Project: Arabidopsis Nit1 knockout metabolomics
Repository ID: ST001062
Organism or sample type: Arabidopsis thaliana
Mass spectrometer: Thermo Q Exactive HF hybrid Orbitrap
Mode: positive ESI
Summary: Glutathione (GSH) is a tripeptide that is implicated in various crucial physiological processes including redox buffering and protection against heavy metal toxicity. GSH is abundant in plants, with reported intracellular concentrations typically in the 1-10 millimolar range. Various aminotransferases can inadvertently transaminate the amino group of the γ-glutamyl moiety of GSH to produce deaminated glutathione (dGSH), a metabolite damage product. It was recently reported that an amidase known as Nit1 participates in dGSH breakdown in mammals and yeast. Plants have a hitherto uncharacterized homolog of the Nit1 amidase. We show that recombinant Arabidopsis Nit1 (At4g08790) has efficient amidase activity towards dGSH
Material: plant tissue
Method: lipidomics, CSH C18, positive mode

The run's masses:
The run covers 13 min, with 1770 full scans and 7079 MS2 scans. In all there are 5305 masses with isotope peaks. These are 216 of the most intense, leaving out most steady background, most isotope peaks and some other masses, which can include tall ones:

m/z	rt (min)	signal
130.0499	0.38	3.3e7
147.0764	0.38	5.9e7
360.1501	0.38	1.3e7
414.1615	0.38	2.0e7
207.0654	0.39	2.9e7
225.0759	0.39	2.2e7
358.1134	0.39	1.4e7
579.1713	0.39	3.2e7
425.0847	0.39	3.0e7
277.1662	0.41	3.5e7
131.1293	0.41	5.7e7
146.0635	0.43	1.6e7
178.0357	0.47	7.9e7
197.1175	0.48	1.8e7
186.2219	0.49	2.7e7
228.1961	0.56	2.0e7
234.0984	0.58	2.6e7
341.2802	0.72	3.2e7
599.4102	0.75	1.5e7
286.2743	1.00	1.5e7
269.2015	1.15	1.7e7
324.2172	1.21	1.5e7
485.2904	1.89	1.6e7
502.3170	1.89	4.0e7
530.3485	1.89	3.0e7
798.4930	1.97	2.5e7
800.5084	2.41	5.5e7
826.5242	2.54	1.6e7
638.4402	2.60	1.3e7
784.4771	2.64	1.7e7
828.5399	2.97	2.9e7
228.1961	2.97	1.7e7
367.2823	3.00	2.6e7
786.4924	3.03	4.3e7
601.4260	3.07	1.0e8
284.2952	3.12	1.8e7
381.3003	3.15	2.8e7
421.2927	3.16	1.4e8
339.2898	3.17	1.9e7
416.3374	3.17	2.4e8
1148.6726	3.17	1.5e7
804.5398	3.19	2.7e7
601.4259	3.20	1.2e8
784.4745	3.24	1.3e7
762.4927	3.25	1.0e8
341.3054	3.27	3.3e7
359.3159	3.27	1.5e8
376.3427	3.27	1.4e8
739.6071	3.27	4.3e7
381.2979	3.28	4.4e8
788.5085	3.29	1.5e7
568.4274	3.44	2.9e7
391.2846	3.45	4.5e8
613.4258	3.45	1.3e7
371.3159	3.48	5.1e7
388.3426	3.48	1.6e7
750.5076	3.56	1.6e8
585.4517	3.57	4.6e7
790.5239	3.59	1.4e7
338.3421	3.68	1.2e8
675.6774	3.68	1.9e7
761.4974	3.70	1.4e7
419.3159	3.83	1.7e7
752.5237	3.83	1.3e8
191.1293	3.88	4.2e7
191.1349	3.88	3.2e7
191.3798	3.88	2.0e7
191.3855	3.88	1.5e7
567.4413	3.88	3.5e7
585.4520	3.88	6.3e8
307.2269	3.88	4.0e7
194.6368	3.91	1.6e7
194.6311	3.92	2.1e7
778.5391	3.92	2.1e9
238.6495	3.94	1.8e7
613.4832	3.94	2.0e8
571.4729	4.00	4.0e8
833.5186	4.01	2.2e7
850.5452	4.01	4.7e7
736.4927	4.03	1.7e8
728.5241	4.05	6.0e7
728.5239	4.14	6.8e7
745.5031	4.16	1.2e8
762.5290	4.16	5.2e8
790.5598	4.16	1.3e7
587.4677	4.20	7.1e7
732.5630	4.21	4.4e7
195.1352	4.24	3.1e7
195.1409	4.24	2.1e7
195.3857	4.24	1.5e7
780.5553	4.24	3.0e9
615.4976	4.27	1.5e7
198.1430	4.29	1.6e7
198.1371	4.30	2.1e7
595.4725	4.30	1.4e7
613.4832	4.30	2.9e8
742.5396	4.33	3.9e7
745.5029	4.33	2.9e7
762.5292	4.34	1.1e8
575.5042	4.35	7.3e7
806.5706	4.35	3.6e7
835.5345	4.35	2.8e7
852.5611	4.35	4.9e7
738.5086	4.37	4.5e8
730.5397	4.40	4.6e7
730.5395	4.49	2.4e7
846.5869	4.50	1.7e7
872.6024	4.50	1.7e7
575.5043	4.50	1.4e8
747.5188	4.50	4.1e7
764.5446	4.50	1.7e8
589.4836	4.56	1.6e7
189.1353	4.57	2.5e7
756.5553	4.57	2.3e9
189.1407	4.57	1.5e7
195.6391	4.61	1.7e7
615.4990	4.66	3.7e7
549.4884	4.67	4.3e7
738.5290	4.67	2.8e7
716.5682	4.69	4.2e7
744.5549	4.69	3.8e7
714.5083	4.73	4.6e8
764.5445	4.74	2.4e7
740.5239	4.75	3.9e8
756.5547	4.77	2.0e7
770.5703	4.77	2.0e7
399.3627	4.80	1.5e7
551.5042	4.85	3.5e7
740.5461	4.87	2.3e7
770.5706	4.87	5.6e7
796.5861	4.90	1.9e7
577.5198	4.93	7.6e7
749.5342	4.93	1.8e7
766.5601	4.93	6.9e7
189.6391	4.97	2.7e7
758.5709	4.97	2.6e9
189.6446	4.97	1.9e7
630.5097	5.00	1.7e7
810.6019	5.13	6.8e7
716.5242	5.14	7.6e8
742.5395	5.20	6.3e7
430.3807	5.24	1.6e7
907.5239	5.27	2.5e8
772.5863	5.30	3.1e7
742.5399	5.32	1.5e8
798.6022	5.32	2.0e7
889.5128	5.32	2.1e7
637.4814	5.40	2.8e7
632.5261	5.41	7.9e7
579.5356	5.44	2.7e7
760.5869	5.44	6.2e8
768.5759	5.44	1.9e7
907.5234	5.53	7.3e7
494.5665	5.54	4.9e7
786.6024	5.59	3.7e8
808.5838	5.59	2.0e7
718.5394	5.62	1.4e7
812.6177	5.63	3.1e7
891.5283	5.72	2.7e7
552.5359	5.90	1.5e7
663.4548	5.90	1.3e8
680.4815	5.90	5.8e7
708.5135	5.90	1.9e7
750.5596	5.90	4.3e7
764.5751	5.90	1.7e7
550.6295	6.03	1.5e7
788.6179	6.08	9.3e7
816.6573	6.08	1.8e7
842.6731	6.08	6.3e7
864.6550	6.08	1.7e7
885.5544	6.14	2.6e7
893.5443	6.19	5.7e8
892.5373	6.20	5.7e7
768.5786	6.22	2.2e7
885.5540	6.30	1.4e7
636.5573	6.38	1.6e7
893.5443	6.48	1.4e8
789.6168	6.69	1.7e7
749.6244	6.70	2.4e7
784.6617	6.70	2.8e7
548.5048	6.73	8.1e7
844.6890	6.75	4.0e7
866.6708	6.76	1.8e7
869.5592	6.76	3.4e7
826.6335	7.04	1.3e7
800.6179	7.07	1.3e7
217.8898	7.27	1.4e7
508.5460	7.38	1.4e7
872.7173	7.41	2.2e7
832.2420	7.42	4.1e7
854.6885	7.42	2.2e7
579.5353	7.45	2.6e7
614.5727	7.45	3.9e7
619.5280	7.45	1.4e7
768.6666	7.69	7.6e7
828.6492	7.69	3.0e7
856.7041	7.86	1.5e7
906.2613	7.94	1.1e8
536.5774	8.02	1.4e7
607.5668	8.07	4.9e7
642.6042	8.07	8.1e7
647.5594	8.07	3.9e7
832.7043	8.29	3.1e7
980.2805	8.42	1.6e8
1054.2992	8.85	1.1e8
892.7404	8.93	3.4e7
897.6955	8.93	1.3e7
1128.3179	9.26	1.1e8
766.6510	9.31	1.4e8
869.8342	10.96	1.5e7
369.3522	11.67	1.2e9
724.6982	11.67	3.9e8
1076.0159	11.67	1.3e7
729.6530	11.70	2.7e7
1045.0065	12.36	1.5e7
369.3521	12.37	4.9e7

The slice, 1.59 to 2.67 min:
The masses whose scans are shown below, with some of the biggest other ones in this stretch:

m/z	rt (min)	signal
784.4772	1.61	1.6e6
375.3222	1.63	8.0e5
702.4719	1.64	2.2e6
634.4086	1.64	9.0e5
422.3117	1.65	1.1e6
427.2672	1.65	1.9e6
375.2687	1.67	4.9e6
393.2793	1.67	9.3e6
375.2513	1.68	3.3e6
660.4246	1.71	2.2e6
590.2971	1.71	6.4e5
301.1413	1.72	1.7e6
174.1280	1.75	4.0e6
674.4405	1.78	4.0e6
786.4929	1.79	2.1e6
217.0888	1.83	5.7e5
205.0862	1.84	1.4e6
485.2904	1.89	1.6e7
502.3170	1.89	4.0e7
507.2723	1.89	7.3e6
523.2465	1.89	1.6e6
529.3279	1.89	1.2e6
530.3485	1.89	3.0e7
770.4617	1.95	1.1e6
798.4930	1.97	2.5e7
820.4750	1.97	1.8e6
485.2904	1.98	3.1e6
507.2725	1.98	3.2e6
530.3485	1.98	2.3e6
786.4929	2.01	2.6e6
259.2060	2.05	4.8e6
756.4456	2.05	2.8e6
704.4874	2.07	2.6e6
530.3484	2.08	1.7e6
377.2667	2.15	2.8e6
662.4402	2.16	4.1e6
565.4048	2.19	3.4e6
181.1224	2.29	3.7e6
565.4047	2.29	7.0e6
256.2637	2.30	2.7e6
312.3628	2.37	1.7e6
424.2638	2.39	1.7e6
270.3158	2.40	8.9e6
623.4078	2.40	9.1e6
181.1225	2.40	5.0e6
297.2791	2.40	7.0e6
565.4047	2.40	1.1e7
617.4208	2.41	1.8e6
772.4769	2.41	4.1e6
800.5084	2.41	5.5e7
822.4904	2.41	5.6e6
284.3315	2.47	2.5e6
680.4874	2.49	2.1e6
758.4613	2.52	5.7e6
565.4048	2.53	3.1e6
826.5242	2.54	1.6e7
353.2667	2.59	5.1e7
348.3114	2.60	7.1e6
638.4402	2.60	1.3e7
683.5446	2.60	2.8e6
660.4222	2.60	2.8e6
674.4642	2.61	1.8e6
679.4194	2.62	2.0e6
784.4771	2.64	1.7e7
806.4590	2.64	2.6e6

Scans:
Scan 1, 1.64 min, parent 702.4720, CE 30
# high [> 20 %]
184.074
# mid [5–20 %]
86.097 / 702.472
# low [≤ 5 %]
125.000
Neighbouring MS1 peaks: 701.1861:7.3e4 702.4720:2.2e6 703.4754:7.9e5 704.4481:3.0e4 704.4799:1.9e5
Tentative composition C37H69NO9P+.
Annotated peaks: 86.097: C5H12N+; 125.000: C2H6O4P+; 184.074: C5H15NO4P+; 702.472: C37H69NO9P+ precursor

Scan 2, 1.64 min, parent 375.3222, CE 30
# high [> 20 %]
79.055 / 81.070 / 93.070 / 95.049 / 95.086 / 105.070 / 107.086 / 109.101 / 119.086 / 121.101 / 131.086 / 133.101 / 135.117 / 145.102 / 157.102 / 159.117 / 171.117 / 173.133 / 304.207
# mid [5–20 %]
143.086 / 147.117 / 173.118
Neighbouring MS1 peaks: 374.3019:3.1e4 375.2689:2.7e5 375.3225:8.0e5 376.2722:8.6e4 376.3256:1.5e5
Small ions: 173.118 C9H17O3+, 171.117 C13H15+, 159.117 C12H15+, 157.102 C12H13+, 147.117 C11H15+, 145.102 C11H13+, 143.086 C11H11+, 135.117 C10H15+, 133.101 C10H13+, 131.086 C10H11+, 121.101 C9H13+, 119.086 C9H11+, 109.101 C8H13+, 107.086 C8H11+, 105.070 C8H9+, 95.086 C7H11+, 95.049 C6H7O+, 93.070 C7H9+, 81.070 C6H9+, 79.055 C6H7+. Formula: undetermined. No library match.

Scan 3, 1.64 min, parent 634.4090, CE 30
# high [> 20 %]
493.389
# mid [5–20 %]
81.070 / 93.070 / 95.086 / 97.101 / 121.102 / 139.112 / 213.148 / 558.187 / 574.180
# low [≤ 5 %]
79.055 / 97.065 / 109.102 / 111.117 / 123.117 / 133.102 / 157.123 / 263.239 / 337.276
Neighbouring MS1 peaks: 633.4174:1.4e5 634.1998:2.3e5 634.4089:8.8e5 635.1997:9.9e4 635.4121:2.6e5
Composition C32H61NO9P+; not identified further. Class: Glycerophospholipids.
Annotated peaks: 81.070: C6H9+; 93.070: C7H9+; 95.086: C7H11+; 97.101: C7H13+; 109.102: C8H13+; 121.102: C9H13+; 139.112: C9H15O+; 213.148: C12H21O3+; 493.389: C30H53O5+

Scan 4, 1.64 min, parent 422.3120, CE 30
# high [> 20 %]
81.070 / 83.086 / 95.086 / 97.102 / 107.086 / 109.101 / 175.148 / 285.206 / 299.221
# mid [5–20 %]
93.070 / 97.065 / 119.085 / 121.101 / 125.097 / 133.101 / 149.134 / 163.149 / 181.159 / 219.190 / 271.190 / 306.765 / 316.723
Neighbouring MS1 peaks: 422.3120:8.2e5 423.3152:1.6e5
Tentative composition C21H44NO7+. This ion alone may not settle the call.
Annotated peaks: 81.070: C6H9+; 83.086: C6H11+; 93.070: C7H9+; 95.086: C7H11+; 97.065: C6H9O+; 97.102: C7H13+; 107.086: C8H11+; 109.101: C8H13+; 119.085: C9H11+; 121.101: C9H13+; 125.097: C8H13O+; 133.101: C10H13+; 163.149: C12H19+; 175.148: C13H19+; 181.159: C12H21O+

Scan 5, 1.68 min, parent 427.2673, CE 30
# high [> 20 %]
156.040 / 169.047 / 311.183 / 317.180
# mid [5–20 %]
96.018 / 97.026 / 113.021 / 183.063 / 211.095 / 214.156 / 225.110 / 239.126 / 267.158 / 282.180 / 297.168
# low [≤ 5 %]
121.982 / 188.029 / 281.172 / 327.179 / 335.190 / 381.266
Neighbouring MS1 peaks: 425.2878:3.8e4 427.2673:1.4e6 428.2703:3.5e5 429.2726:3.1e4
Tentative composition C21H40NaO7+.
Annotated peaks: 97.026: C3H6NaO2+; 113.021: C3H6NaO3+; 169.047: C6H10NaO4+; 183.063: C7H12NaO4+; 211.095: C9H16NaO4+; 225.110: C10H18NaO4+; 239.126: C11H20NaO4+; 267.158: C13H24NaO4+; 297.168: C14H26NaO5+; 311.183: C15H28NaO5+

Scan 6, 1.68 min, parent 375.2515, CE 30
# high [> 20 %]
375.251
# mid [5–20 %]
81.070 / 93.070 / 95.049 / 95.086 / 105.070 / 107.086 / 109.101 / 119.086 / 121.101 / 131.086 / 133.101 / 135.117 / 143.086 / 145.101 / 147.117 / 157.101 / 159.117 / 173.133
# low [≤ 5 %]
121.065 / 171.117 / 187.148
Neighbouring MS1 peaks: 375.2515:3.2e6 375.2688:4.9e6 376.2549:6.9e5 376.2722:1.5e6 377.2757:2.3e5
Ion C21H36NaO4+, likely [M+Na]+ of C21H36O4; structure open. The spectrum may be mixed.
Annotated peaks: 81.070: C6H9+; 93.070: C7H9+; 95.049: C6H7O+; 95.086: C7H11+; 105.070: C8H9+; 107.086: C8H11+; 109.101: C8H13+; 119.086: C9H11+; 121.065: C8H9O+; 121.101: C9H13+; 131.086: C10H11+; 133.101: C10H13+; 135.117: C10H15+; 143.086: C11H11+; 145.101: C11H13+; 147.117: C11H15+; 157.101: C12H13+; 159.117: C12H15+; 171.117: C13H15+; 173.133: C13H17+; 187.148: C14H19+; 375.251: C21H36NaO4+ precursor

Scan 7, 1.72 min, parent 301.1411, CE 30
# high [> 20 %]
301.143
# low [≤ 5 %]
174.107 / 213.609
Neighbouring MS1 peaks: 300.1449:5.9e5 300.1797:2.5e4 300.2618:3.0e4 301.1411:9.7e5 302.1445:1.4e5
Composition C16H22NaO4+; not identified further. A better scan would help confirm this.

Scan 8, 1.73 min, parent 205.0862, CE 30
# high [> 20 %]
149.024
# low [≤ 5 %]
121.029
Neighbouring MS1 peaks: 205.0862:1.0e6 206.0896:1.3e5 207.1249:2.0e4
Composition C12H13O3+; not identified further.
Annotated peaks: 149.024: C8H5O3+ (loss of C4H8)

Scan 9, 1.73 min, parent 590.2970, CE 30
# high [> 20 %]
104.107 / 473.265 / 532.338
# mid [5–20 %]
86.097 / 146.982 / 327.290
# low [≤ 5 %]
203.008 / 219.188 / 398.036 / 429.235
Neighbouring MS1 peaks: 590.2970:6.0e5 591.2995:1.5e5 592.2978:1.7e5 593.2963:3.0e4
Small ions: 104.107 C5H14NO+, 86.097 C5H12N+. Formula: undetermined. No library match.

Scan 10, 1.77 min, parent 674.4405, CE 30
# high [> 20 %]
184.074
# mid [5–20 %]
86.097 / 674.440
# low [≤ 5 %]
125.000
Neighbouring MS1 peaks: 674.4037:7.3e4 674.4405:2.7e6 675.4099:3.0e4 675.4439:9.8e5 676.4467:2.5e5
Tentative composition C35H65NO9P+. Class: Glycerophospholipids.
Annotated peaks: 86.097: C5H12N+; 125.000: C2H6O4P+; 184.074: C5H15NO4P+; 674.440: C35H65NO9P+ precursor

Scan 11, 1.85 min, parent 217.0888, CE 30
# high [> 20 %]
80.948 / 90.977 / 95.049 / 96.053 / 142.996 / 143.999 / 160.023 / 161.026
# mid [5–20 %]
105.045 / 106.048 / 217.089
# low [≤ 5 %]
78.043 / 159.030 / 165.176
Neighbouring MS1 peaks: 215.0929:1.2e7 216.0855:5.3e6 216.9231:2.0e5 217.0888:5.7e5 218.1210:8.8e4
Precursor loses C4H8 to 161.026. Small ions: 95.049 C6H7O+. Formula: undetermined. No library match.

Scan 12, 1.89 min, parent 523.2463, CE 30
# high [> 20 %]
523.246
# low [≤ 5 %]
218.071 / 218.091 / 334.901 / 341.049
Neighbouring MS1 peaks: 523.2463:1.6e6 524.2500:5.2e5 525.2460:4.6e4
Composition C29H40KO6+; not identified further. This ion alone may not settle the call.

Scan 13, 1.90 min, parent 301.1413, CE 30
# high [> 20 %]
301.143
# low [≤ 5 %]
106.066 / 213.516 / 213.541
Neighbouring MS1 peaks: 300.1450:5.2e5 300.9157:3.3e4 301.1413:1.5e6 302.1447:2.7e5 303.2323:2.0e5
Composition C16H22NaO4+; not identified further. A better scan would help confirm this.

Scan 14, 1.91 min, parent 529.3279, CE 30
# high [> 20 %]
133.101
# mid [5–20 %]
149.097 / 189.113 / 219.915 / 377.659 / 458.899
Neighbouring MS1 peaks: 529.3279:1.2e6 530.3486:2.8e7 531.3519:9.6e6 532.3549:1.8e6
Small ions: 149.097 C10H13O+, 133.101 C10H13+. Tentative formulas, best first: C30H45N2O6+ 0.29. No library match.

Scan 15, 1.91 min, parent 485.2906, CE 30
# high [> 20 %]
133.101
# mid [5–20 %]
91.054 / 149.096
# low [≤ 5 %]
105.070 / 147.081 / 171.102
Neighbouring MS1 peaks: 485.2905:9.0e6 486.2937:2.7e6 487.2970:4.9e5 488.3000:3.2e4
Elutes with scan 12, and together they fit one molecule, C29H40O6, as [M+K]+ there and [M+H]+ here. C29H40O6, [M+H]+: CCCc1ccc(C2OC(C(O)CO)C3OC(c4ccc(CCC)cc4)OC(CCC)C3O2)cc1 or an isomer (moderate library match). Class: Benzenoids / Benzene and substituted derivatives.
Annotated peaks: 91.054: C7H7+; 105.070: C8H9+; 133.101: C10H13+; 147.081: C10H11O+; 149.096: C10H13O+

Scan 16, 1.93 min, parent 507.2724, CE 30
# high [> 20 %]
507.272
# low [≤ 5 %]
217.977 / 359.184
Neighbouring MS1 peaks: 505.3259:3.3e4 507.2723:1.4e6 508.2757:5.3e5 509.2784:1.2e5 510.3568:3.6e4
Elutes with scan 15, and the two masses fit one molecule, C29H40O6, as [M+H]+ there and [M+Na]+ here. So this ion is probably C29H40NaO6+.
Annotated peaks: 359.184: C19H28NaO5+; 507.272: C29H40NaO6+ precursor
Chance of each structure for C29H40O6 [M+Na]+: CCCc1ccc(C2OC(C(O)CO)C3OC(c4ccc(CCC)cc4)OC(CCC)C3O2)cc1: 0.23; not listed: 0.77

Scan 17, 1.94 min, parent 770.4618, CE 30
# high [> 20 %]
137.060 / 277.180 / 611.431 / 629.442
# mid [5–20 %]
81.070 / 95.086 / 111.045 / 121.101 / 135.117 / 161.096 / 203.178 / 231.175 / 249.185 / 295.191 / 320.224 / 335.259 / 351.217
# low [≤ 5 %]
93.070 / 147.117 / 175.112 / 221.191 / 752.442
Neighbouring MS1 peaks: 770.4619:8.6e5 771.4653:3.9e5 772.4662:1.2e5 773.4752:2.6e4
Precursor loses C2H8NO4P to 629.442. Small ions: 137.060 C8H9O2+, 135.117 C10H15+, 121.101 C9H13+, 111.045 C6H7O2+, 95.086 C7H11+, 81.070 C6H9+. Formula: undetermined. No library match.

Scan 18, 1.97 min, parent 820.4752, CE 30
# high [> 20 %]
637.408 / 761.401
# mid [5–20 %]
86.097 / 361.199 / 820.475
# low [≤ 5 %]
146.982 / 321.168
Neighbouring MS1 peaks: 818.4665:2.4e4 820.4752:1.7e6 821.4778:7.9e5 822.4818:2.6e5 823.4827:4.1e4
Tentative composition C42H72NNaO11P+.
Annotated peaks: 86.097: C5H12N+; 761.401: C39H63NaO11P+ (loss of C3H9N); 820.475: C42H72NNaO11P+ precursor

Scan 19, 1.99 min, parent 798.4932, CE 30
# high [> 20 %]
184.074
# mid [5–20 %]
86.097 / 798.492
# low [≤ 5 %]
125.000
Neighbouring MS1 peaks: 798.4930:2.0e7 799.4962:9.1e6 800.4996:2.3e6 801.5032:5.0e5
Tentative composition C42H73NO11P+. Class: Glycerophospholipids.
Annotated peaks: 86.097: C5H12N+; 184.074: C5H15NO4P+; 798.492: C42H73NO11P+ precursor

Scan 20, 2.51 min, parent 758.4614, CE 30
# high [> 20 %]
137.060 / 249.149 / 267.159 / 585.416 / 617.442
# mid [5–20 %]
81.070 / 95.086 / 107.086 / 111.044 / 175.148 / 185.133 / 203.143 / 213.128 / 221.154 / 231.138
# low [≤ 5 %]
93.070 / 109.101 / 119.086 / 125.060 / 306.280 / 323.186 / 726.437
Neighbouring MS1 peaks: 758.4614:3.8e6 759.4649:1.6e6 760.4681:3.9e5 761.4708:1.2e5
Tentative composition C39H69NO11P+.
Annotated peaks: 81.070: C6H9+; 95.086: C7H11+; 107.086: C8H11+; 109.101: C8H13+; 111.044: C6H7O2+; 125.060: C7H9O2+; 137.060: C8H9O2+; 175.148: C13H19+; 185.133: C14H17+; 203.143: C14H19O+; 213.128: C15H17O+; 221.154: C14H21O2+; 231.138: C15H19O2+; 249.149: C15H21O3+; 267.159: C15H23O4+; 585.416: C36H57O6+; 617.442: C37H61O7+

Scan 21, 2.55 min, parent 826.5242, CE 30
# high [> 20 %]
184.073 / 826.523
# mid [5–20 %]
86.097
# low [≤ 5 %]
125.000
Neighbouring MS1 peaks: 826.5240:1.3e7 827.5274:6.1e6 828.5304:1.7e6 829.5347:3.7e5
Tentative composition C44H77NO11P+. Class: Glycerophospholipids. This ion alone may not settle the call.
Annotated peaks: 86.097: C5H12N+; 125.000: C2H6O4P+; 184.073: C5H15NO4P+; 826.523: C44H77NO11P+ precursor

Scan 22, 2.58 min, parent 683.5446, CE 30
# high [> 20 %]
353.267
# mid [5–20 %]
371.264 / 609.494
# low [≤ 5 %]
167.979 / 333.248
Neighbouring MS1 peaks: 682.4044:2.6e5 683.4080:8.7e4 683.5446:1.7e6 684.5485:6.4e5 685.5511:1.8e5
Tentative composition C38H76NaO8+.
Annotated peaks: 353.267: C19H38NaO4+

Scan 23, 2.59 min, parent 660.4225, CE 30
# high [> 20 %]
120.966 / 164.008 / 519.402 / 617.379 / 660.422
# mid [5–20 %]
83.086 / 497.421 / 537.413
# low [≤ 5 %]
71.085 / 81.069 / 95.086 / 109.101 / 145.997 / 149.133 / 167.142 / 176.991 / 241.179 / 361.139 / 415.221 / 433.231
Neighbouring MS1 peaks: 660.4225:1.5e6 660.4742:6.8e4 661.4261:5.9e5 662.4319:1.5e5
Tentatively the lipid PE 27:0;O (C32H64NO9P, [M+Na]+).
Annotated peaks: 83.086: C6H11+; 149.133: C11H17+; 164.008: C2H8NNaO4P+; 497.421: C30H57O5+; 519.402: C30H56NaO5+; 537.413: C30H58NaO6+; 617.379: C30H59NaO9P+ (loss of C2H5N); 660.422: C32H64NNaO9P+ precursor

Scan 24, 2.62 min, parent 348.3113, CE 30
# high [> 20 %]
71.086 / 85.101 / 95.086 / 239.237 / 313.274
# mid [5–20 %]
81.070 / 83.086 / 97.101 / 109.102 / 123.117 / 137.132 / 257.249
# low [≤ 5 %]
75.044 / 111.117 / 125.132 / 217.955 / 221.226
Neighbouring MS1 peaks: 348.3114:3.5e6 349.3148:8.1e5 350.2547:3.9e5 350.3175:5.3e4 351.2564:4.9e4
[M+NH4]+ of MG 16:0, C19H38O4; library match, given at the level the spectrum supports. Branching and the place of the chain on the backbone are not determined. (monoacylglycerol).
Annotated peaks: 71.086: C5H11+; 75.044: C3H7O2+; 81.070: C6H9+; 83.086: C6H11+; 85.101: C6H13+; 95.086: C7H11+; 97.101: C7H13+; 109.102: C8H13+; 123.117: C9H15+; 137.132: C10H17+; 221.226: C16H29+; 239.237: C16H31O+; 257.249: C16H33O2+ (loss of C3H9NO2); 313.274: C19H37O3+ (loss of H2O + NH3)

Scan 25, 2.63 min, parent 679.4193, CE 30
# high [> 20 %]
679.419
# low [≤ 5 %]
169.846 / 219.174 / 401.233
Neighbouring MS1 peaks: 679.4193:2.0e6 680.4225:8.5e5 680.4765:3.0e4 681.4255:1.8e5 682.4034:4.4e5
Ion C39H60NaO8+, likely [M+Na]+ of C39H60O8; structure open.
Annotated peaks: 219.174: C15H23O+; 401.233: C24H33O5+; 679.419: C39H60NaO8+ precursor
Chance of each structure for C39H60O8 [M+Na]+: CC(C)(C)c1cc(CCC(=O)OCC(CO)(CO)COC(=O)CCc2cc(C(C)(C)C)c(O)c(C(C)(C)C)c2)cc(C(C)(C)C)c1O: 0.48; not listed: 0.52

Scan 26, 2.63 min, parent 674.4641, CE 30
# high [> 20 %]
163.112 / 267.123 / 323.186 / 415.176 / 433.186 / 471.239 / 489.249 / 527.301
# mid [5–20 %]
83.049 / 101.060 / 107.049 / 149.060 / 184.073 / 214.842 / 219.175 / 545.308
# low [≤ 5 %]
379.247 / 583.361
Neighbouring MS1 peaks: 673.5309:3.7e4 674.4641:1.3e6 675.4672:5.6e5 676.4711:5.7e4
Comes out with scan 25, and together they fit one molecule, C39H60O8, as [M+Na]+ there and [M+NH4]+ here. Likely CC(C)(C)c1cc(CCC(=O)OCC(CO)(CO)COC(=O)CCc2cc(C(C)(C)C)c(O)c(C(C)(C)C)c2)cc(C(C)(C)C)c1O (C39H60O8, [M+NH4]+). Class: Benzene and substituted derivatives.
Annotated peaks: 83.049: C5H7O+; 101.060: C5H9O2+; 107.049: C7H7O+ hydroxybenzyl; 149.060: C9H9O2+; 163.112: C11H15O+; 219.175: C15H23O+ (piece *Cc1cc(C(C)(C)C)c(O)c(C(C)(C)C)c1); 267.123: C14H19O5+; 323.186: C18H27O5+; 379.247: C22H35O5+; 433.186: C23H29O8+; 489.249: C27H37O8+
Chance of each structure for C39H60O8 [M+NH4]+: CC(C)(C)c1cc(CCC(=O)OCC(CO)(CO)COC(=O)CCc2cc(C(C)(C)C)c(O)c(C(C)(C)C)c2)cc(C(C)(C)C)c1O: 0.77; not listed: 0.23

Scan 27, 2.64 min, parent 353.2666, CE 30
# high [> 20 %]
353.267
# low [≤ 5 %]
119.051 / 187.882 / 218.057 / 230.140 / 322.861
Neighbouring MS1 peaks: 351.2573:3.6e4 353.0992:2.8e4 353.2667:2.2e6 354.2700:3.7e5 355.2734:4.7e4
Comes out with scan 24, and together they fit one molecule, C19H38O4, as [M+NH4]+ there and [M+Na]+ here. That would make the ion C19H38NaO4+.

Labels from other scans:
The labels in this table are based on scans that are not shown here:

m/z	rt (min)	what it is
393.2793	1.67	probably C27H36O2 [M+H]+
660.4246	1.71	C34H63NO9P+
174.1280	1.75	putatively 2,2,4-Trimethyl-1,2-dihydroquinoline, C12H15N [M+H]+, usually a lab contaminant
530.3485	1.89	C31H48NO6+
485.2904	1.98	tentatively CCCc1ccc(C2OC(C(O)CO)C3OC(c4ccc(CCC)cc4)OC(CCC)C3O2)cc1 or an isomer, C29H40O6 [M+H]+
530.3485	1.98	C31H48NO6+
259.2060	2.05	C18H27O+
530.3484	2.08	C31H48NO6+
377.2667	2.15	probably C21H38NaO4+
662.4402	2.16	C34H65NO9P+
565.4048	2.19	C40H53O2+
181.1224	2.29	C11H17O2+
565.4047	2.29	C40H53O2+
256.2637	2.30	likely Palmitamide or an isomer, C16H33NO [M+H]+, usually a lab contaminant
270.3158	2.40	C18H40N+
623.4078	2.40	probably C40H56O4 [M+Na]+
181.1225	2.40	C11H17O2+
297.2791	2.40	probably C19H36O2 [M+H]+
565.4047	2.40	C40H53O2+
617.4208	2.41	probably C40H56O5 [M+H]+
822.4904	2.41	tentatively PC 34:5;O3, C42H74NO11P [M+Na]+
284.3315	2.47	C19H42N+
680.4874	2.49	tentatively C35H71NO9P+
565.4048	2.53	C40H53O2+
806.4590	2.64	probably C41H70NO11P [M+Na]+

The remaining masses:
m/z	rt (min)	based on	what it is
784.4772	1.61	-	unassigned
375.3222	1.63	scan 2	unassigned
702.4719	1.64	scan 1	tentatively C37H69NO9P+
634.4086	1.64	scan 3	C32H61NO9P+
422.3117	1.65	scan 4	tentatively C21H44NO7+
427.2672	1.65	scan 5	tentatively C21H40NaO7+
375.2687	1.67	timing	probably [M+H-H2O]+ of the molecule that gives 393.2793 (C27H36O2)
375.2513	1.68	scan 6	probably C21H36O4 [M+Na]+ (the spectrum may be mixed)
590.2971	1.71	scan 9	unassigned
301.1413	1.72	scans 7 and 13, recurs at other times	probably C16H22NaO4+ (perhaps background, or a peak's tail)
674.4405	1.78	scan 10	tentatively C35H65NO9P+
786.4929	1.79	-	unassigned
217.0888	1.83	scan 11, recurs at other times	unassigned (perhaps background, or a peak's tail)
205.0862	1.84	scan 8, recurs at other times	C12H13O3+ (perhaps background, or a peak's tail)
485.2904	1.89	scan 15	tentatively CCCc1ccc(C2OC(C(O)CO)C3OC(c4ccc(CCC)cc4)OC(CCC)C3O2)cc1 or an isomer, C29H40O6 [M+H]+
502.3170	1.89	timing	probably [M+NH4]+ of the molecule that gives 485.2904 (C29H40O6)
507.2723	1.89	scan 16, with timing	probably [M+Na]+ of the molecule that gives 485.2904 (C29H40O6)
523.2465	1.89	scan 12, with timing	probably [M+K]+ of the molecule that gives 485.2904 (C29H40O6)
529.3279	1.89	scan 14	unassigned
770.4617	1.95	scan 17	unassigned
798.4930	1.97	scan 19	tentatively C42H73NO11P+
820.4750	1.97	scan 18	tentatively C42H72NNaO11P+
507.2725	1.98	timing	probably [M+Na]+ of the molecule that gives 485.2904 (C29H40O6)
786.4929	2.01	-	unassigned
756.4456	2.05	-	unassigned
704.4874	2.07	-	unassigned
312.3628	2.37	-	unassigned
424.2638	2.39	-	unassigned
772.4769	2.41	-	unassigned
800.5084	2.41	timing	probably [M+H]+ of the molecule that gives 822.4904 (tentatively PC 34:5;O3)
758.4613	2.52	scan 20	tentatively C39H69NO11P+
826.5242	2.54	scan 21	tentatively C44H77NO11P+
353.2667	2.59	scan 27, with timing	probably [M+Na]+ of the molecule that gives 348.3114 (putatively MG 16:0)
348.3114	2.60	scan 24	putatively MG 16:0, C19H38O4 [M+NH4]+
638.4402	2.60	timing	probably [M+H]+ of the molecule that gives 660.4222 (tentatively PE 27:0;O)
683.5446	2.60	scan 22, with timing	probably [2M+Na]+ of the molecule that gives 348.3114 (putatively MG 16:0)
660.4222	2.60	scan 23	tentatively PE 27:0;O, C32H64NO9P [M+Na]+
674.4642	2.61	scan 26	likely CC(C)(C)c1cc(CCC(=O)OCC(CO)(CO)COC(=O)CCc2cc(C(C)(C)C)c(O)c(C(C)(C)C)c2)cc(C(C)(C)C)c1O, C39H60O8 [M+NH4]+, usually a lab contaminant
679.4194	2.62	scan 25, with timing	probably [M+Na]+ of the molecule that gives 674.4642 (C39H60O8), usually a lab contaminant
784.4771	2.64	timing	probably [M+H]+ of the molecule that gives 806.4590 (C41H70NO11P)

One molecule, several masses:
- At 1.67 min, 2 masses probably come from one molecule, C27H36O2: 393.2793 [M+H]+ and 375.2687 [M+H-H2O]+.
- At 1.89 min, 4 masses probably come from one molecule, tentatively CCCc1ccc(C2OC(C(O)CO)C3OC(c4ccc(CCC)cc4)OC(CCC)C3O2)cc1 or an isomer (C29H40O6): 485.2904 [M+H]+, 507.2723 [M+Na]+, 502.3170 [M+NH4]+ and 523.2465 [M+K]+.
- At 1.98 min, 2 masses probably come from one molecule, tentatively CCCc1ccc(C2OC(C(O)CO)C3OC(c4ccc(CCC)cc4)OC(CCC)C3O2)cc1 or an isomer (C29H40O6): 485.2904 [M+H]+ and 507.2725 [M+Na]+.
- At 2.41 min, 2 masses probably come from one molecule, tentatively PC 34:5;O3 (C42H74NO11P): 822.4904 [M+Na]+ and 800.5084 [M+H]+.
- At 2.60 min, 3 masses probably come from one molecule, putatively MG 16:0 (C19H38O4): 348.3114 [M+NH4]+, 353.2667 [M+Na]+ and 683.5446 [2M+Na]+.
- At 2.60 min, 2 masses probably come from one molecule, tentatively PE 27:0;O (C32H64NO9P): 660.4222 [M+Na]+ and 638.4402 [M+H]+.
- At 2.61 min, 2 masses probably come from one molecule, likely CC(C)(C)c1cc(CCC(=O)OCC(CO)(CO)COC(=O)CCc2cc(C(C)(C)C)c(O)c(C(C)(C)C)c2)cc(C(C)(C)C)c1O (C39H60O8), usually a lab contaminant: 674.4642 [M+NH4]+ and 679.4194 [M+Na]+.
- At 2.64 min, 2 masses probably come from one molecule, C41H70NO11P: 806.4590 [M+Na]+ and 784.4771 [M+H]+.